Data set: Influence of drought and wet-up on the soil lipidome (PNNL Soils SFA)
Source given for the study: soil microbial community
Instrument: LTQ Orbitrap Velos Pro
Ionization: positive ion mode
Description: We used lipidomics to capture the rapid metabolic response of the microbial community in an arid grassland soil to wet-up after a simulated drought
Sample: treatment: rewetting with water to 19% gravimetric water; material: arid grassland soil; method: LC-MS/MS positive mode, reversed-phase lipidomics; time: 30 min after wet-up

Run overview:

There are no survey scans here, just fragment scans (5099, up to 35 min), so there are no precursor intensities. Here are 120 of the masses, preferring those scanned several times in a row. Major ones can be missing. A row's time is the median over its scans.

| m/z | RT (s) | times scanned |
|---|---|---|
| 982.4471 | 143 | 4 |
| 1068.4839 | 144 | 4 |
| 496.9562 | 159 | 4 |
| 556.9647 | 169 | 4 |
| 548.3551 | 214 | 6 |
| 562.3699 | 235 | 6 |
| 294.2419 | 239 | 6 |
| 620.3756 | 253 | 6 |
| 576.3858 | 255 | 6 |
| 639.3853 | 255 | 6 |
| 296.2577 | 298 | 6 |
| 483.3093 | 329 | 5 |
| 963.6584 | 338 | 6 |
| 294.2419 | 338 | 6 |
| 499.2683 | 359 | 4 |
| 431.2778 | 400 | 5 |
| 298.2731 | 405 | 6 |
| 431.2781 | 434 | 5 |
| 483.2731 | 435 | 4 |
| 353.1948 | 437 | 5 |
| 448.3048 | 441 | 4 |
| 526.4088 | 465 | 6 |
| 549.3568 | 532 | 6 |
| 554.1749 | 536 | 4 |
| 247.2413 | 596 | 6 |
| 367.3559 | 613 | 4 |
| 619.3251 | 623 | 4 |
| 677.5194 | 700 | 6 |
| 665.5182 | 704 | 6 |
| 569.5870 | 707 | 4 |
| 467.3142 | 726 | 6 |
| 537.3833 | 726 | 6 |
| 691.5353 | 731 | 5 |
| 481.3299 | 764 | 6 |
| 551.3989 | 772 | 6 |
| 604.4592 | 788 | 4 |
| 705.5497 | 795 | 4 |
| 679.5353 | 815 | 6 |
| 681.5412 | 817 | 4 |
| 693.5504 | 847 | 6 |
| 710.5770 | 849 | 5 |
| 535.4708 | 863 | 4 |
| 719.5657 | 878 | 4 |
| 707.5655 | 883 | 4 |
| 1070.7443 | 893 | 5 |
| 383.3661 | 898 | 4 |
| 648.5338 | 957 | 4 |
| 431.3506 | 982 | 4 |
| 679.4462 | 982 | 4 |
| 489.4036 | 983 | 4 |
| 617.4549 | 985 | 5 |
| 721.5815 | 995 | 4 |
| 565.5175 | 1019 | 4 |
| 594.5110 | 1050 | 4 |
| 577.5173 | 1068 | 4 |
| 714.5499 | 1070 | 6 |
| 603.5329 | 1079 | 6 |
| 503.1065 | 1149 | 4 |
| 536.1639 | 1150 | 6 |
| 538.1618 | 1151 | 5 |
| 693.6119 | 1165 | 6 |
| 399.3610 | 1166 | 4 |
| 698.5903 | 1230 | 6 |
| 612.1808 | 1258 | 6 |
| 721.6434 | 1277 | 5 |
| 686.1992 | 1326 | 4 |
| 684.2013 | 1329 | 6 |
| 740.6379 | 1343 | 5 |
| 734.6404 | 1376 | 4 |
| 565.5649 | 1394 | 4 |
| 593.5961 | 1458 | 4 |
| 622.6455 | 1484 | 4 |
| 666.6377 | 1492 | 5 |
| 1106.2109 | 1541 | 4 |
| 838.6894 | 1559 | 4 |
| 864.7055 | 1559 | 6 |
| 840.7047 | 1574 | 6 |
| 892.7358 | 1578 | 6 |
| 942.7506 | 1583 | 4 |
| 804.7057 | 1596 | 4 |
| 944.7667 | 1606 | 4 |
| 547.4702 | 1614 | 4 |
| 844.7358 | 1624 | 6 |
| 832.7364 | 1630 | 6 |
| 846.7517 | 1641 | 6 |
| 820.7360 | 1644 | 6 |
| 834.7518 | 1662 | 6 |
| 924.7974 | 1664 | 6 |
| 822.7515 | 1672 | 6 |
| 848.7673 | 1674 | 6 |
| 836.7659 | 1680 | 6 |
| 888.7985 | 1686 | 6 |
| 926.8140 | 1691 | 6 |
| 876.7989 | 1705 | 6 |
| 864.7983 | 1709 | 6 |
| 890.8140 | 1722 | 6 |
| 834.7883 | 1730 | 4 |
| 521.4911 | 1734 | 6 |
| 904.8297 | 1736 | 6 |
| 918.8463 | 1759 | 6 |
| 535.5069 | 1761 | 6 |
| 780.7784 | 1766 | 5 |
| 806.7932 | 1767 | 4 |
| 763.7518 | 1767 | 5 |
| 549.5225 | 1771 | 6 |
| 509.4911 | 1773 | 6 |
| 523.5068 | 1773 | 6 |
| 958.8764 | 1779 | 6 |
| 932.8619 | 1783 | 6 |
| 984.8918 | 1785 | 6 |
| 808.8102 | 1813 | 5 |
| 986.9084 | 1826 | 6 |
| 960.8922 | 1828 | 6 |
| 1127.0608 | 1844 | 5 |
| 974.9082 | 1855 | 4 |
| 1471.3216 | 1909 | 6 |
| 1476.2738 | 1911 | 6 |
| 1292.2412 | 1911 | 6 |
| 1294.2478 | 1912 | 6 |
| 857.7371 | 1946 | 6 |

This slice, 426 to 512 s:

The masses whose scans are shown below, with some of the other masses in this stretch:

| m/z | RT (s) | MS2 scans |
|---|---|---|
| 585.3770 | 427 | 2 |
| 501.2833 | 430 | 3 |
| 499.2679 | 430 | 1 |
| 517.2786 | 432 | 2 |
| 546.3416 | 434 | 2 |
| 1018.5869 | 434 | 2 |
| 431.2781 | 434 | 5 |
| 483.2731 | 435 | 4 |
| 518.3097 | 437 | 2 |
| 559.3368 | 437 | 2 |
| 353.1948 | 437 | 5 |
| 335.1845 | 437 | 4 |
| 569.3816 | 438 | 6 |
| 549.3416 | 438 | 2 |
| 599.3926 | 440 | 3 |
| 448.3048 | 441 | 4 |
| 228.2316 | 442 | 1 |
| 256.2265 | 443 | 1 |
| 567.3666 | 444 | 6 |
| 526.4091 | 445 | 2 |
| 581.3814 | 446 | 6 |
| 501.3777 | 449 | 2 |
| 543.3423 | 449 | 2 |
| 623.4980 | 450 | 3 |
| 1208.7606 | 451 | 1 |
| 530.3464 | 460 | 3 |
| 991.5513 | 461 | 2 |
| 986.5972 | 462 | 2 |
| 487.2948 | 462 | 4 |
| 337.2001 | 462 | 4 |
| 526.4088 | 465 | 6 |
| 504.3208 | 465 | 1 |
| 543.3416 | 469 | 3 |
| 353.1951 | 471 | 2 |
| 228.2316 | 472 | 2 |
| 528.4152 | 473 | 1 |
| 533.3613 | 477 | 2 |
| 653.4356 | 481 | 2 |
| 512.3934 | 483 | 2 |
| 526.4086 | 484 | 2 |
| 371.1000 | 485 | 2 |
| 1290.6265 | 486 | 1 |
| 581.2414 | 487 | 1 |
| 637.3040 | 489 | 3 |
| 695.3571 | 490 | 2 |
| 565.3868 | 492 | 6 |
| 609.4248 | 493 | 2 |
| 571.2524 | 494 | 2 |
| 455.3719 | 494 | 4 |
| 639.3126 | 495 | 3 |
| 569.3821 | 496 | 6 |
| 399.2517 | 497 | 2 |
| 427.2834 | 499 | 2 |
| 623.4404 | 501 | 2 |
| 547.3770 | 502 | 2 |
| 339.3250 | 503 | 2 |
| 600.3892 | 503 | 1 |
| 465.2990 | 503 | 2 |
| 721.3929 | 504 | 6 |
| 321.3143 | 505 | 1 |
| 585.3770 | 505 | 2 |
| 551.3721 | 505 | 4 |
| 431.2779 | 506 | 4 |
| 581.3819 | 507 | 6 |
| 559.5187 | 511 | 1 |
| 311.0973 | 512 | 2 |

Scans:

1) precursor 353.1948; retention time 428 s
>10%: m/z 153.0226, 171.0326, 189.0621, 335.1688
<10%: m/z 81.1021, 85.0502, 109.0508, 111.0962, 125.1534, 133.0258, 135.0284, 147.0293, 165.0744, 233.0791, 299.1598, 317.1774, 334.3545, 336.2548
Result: Ion formula C19H29O6+; adduct and structure open. This scan alone may not settle the call. Much of the strong signal is not assigned to this ion.

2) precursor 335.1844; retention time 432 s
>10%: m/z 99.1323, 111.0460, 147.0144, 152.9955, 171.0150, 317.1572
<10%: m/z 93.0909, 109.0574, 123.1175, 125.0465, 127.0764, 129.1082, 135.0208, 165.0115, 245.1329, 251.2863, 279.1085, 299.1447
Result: Ion formula C19H27O5+; adduct and structure open. Another ion of the same compound would help confirm this. Much of the strong signal is not assigned to this ion.

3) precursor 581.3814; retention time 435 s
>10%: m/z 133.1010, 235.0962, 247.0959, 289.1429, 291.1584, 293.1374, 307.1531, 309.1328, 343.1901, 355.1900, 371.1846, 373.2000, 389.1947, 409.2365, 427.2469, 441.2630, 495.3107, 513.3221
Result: Tentative composition C36H53O6+. Estimated probability 0.58.

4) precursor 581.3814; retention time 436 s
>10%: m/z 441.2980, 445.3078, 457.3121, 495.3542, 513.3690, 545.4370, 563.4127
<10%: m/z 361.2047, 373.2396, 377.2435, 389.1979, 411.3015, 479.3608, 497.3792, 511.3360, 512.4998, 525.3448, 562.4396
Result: Tentative composition C36H53O6+. This scan alone may not settle the call.

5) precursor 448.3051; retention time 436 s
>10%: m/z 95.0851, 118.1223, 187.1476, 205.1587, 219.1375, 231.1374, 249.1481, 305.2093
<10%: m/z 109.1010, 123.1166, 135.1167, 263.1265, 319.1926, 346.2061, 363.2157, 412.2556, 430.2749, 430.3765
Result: Fragment formulas: 249.1481 C15H21O3+, 205.1587 C14H21O+, 187.1476 C14H19+. Tentative composition C26H42NO5+. Estimated probability 0.66.

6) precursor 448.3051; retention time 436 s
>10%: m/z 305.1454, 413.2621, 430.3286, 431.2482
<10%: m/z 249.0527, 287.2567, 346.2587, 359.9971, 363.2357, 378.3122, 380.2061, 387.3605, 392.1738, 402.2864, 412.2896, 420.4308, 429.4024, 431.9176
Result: Tentative composition C26H42NO5+. Another ion of the same compound would help confirm this. Much of the strong signal is not assigned to this ion.

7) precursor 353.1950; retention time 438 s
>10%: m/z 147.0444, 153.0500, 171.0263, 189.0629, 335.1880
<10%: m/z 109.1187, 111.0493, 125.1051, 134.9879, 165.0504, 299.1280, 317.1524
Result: Ion formula C19H29O6+; adduct and structure open. This scan alone may not settle the call.

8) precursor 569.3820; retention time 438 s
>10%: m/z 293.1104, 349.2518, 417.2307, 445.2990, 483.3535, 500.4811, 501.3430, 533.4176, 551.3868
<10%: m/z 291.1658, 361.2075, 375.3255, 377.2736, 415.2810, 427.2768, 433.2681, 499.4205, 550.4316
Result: Ion formula C35H53O6+; adduct and structure open. This scan alone may not settle the call. Much of the strong signal is not assigned to this ion.

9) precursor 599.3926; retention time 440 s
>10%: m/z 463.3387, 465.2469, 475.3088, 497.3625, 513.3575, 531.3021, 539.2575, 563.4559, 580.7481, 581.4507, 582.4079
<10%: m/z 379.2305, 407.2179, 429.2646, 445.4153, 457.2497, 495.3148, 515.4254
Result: Tentative composition C36H55O7+. Much of the strong signal is not assigned to this ion.

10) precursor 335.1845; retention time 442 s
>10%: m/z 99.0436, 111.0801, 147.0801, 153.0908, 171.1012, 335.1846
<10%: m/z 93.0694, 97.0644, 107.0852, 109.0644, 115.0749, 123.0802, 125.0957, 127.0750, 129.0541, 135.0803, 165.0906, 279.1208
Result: Assigned ions: 171.1012 C9H15O3+, 165.0906 C10H13O2+, 153.0908 C9H13O2+, 147.0801 C10H11O+, 111.0801 C7H11O+, 99.0436 C5H7O2+. Tentative composition C19H27O5+. Estimated probability 0.52.

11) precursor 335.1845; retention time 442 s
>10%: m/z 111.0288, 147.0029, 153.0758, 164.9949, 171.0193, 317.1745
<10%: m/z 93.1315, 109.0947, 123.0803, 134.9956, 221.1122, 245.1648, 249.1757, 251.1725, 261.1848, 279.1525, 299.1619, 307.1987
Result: Precursor loses H2O to 317.1745. Tentative composition C19H27O5+. Another ion of the same compound would help confirm this. Much of the strong signal is not assigned to this ion.

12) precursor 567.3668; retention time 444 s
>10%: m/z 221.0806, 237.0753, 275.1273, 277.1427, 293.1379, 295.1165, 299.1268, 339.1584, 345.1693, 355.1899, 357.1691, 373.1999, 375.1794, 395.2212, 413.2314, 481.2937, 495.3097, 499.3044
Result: Precursor loses C5H8 to 499.3044. Fragment formulas: 375.1794 C21H27O6+, 357.1691 C21H25O5+, 293.1379 C16H21O5+, 237.0753 C12H13O5+. Likely formula C35H50O6 ([M+H]+, ion C35H51O6+). Estimated probability 0.86.

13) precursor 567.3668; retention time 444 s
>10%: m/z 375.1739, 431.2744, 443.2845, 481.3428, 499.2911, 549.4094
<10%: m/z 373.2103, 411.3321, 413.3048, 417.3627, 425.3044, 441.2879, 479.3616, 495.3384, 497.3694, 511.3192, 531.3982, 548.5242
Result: Ion formula C35H51O6+; adduct and structure open. This scan alone may not settle the call. Much of the strong signal is not assigned to this ion.

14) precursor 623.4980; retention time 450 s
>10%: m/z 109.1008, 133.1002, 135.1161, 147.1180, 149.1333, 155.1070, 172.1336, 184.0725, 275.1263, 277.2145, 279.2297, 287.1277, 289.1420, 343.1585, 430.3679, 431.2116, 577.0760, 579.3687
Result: Small ions: 172.1336 C9H18NO2+, 155.1070 C9H15O2+, 135.1161 C10H15+, 133.1002 C10H13+, 109.1008 C8H13+. No formula scored well. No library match.

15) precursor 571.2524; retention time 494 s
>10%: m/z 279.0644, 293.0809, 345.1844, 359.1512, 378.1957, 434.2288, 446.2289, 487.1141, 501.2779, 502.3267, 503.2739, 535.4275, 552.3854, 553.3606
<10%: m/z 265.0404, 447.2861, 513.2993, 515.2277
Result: Tentative composition C31H39O10+. This scan alone may not settle the call. Much of the strong signal is not assigned to this ion.

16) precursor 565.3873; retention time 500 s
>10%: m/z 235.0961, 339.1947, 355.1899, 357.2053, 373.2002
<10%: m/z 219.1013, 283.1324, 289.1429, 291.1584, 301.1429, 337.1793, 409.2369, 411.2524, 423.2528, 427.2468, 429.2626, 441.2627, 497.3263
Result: Tentative composition C36H53O5+. Estimated probability 0.88.

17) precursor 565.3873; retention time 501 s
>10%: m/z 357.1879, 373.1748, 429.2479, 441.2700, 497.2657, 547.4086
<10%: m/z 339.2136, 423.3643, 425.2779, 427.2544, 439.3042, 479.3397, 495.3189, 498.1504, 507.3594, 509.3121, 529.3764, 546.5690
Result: Tentative composition C36H53O5+. This scan alone may not settle the call. Much of the strong signal is not assigned to this ion.

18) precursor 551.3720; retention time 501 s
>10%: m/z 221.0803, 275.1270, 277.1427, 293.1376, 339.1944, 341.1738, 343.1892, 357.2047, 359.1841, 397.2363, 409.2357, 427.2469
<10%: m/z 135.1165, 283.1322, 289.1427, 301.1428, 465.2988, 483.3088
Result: Likely formula C35H50O5 ([M+H]+, ion C35H51O5+). Estimated probability 0.73.

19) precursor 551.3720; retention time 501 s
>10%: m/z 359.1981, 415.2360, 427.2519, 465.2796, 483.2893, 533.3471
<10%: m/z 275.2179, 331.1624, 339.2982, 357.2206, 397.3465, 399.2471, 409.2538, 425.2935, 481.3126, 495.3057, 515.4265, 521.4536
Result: Tentative composition C35H51O5+. This scan alone may not settle the call. Much of the strong signal is not assigned to this ion.

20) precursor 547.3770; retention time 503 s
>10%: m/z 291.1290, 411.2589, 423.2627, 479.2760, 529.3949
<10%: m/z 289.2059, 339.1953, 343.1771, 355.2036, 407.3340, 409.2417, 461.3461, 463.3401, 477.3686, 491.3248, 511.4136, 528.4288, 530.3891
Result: Tentative composition C36H51O4+. Another ion of the same compound would help confirm this. Much of the strong signal is not assigned to this ion.

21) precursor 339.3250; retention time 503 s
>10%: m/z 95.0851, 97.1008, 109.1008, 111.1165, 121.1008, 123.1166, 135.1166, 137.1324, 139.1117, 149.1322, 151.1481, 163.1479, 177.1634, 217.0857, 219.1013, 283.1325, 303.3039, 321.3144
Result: Precursor loses H2O to 321.3144, 2 H2O to 303.3039. Likely formula C22H42O2 ([M+H]+, ion C22H43O2+). Estimated probability 0.77.

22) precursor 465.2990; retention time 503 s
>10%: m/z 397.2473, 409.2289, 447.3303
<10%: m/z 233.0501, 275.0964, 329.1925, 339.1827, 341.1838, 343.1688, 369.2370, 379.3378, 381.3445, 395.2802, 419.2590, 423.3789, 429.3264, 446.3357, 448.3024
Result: Tentative composition C30H41O4+. This scan alone may not settle the call. Much of the strong signal is not assigned to this ion.

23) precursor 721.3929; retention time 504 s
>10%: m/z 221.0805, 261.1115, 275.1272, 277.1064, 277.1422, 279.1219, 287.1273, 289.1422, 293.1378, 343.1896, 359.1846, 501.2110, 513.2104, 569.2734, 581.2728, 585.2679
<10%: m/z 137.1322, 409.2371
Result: Candidate ion formulas, none certain: C42H57O10+, score 0.71. The first would be C42H56O10 as [M+H]+. Assuming C42H57O10+: fragment formulas: 359.1846 C21H27O5+, 293.1378 C16H21O5+, 277.1064 C15H17O5+. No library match.

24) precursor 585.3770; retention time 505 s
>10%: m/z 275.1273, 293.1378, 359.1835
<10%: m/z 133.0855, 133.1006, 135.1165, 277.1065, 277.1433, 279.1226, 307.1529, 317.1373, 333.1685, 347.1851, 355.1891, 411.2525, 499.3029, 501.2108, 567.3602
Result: Peaks explained: 359.1835 C21H27O5+, 293.1378 C16H21O5+, 275.1273 C16H19O4+. Tentative composition C35H53O7+. Estimated probability 0.78.

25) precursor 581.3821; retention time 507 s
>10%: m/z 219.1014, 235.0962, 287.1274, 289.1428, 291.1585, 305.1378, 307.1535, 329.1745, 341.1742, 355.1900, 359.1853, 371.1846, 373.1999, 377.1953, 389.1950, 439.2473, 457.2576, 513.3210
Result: Precursor loses C5H8 to 513.3210. Tentative composition C36H53O6+. Estimated probability 0.88.

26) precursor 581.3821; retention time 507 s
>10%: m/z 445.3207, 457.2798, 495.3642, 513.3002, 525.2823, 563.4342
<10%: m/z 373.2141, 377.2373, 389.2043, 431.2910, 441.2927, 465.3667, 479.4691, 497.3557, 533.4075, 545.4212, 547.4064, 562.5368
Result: Tentative composition C36H53O6+. This scan alone may not settle the call. Much of the strong signal is not assigned to this ion.

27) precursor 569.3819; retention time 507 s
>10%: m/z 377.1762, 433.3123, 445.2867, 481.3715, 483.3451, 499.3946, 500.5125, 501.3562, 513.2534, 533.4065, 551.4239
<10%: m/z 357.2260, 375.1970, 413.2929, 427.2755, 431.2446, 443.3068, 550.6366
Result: Ion formula C35H53O6+; adduct and structure open. This scan alone may not settle the call.

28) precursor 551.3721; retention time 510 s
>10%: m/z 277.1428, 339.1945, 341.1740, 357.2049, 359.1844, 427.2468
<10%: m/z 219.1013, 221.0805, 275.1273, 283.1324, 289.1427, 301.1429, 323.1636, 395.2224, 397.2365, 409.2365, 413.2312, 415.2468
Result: Assigned product ions: 359.1844 C21H27O5+, 341.1740 C21H25O4+. Likely formula C35H50O5 ([M+H]+, ion C35H51O5+). Estimated probability 0.75.

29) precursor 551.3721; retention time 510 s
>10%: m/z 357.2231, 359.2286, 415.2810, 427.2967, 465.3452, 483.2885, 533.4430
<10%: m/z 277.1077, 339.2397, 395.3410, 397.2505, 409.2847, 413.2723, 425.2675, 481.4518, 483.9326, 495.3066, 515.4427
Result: Tentative composition C35H51O5+. This scan alone may not settle the call. Much of the strong signal is not assigned to this ion.

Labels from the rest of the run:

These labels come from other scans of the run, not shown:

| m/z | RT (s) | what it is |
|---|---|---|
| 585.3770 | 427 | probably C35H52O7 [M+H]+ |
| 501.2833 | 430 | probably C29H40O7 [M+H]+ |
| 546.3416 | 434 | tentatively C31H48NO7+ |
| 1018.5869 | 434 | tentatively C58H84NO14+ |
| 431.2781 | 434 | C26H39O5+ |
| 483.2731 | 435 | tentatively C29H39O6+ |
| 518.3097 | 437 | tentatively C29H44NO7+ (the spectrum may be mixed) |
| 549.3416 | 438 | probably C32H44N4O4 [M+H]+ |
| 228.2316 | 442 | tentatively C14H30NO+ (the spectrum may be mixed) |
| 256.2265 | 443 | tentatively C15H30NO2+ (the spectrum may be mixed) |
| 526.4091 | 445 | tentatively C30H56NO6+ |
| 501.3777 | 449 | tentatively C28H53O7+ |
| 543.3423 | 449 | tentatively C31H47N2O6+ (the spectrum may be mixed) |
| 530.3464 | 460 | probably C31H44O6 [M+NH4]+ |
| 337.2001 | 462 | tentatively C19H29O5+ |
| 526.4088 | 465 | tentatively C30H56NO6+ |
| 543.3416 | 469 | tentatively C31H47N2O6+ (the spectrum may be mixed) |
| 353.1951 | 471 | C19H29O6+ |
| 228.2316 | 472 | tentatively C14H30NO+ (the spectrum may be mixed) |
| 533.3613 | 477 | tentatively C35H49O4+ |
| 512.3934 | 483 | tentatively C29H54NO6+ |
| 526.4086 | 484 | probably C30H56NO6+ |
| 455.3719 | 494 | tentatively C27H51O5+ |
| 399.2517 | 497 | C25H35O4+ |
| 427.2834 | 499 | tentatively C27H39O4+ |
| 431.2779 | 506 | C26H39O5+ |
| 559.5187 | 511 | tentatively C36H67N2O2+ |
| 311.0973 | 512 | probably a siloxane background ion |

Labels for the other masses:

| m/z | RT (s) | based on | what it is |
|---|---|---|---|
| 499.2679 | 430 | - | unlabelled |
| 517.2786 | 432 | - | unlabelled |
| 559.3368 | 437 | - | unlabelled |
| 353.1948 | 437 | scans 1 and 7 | probably C19H29O6+ (the spectrum may be mixed) |
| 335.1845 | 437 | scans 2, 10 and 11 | probably C19H27O5+ (the spectrum may be mixed) |
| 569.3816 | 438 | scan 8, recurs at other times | probably C35H53O6+ (the spectrum may be mixed) (perhaps background, or a peak's tail) |
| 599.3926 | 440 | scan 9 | tentatively C36H55O7+ (the spectrum may be mixed) |
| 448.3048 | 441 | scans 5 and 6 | tentatively C26H42NO5+ |
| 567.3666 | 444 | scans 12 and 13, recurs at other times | probably C35H50O6 [M+H]+ (perhaps background, or a peak's tail) |
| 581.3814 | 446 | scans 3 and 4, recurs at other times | tentatively C36H53O6+ (perhaps background, or a peak's tail) |
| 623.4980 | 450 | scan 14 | unlabelled |
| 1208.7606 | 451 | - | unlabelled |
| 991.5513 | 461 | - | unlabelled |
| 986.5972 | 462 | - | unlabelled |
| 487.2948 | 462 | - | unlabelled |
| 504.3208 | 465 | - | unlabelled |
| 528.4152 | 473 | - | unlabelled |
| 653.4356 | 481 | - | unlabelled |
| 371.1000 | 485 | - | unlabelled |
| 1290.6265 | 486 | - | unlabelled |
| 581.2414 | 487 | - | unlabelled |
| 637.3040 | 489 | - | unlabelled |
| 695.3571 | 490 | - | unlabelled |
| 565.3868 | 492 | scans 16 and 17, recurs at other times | tentatively C36H53O5+ (perhaps background, or a peak's tail) |
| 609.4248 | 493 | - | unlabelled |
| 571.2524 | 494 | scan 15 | tentatively C31H39O10+ (the spectrum may be mixed) |
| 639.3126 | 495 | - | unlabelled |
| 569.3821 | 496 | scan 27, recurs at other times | probably C35H53O6+ (perhaps background, or a peak's tail) |
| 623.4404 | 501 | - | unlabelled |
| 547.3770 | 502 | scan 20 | tentatively C36H51O4+ (the spectrum may be mixed) |
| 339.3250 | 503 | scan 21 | probably C22H42O2 [M+H]+ |
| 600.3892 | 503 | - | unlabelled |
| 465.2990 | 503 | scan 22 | tentatively C30H41O4+ (the spectrum may be mixed) |
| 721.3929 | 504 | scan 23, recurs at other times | unlabelled (perhaps background, or a peak's tail) |
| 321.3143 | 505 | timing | probably [M+H-H2O]+ of the molecule that gives 339.3250 (C22H42O2) |
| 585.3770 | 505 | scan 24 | tentatively C35H53O7+ |
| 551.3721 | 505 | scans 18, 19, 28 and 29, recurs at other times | probably C35H50O5 [M+H]+ (perhaps background, or a peak's tail) |
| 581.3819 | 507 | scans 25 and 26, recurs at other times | tentatively C36H53O6+ (perhaps background, or a peak's tail) |

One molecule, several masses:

- At 503 s, 2 masses probably come from one molecule, C22H42O2: 339.3250 [M+H]+ and 321.3143 [M+H-H2O]+.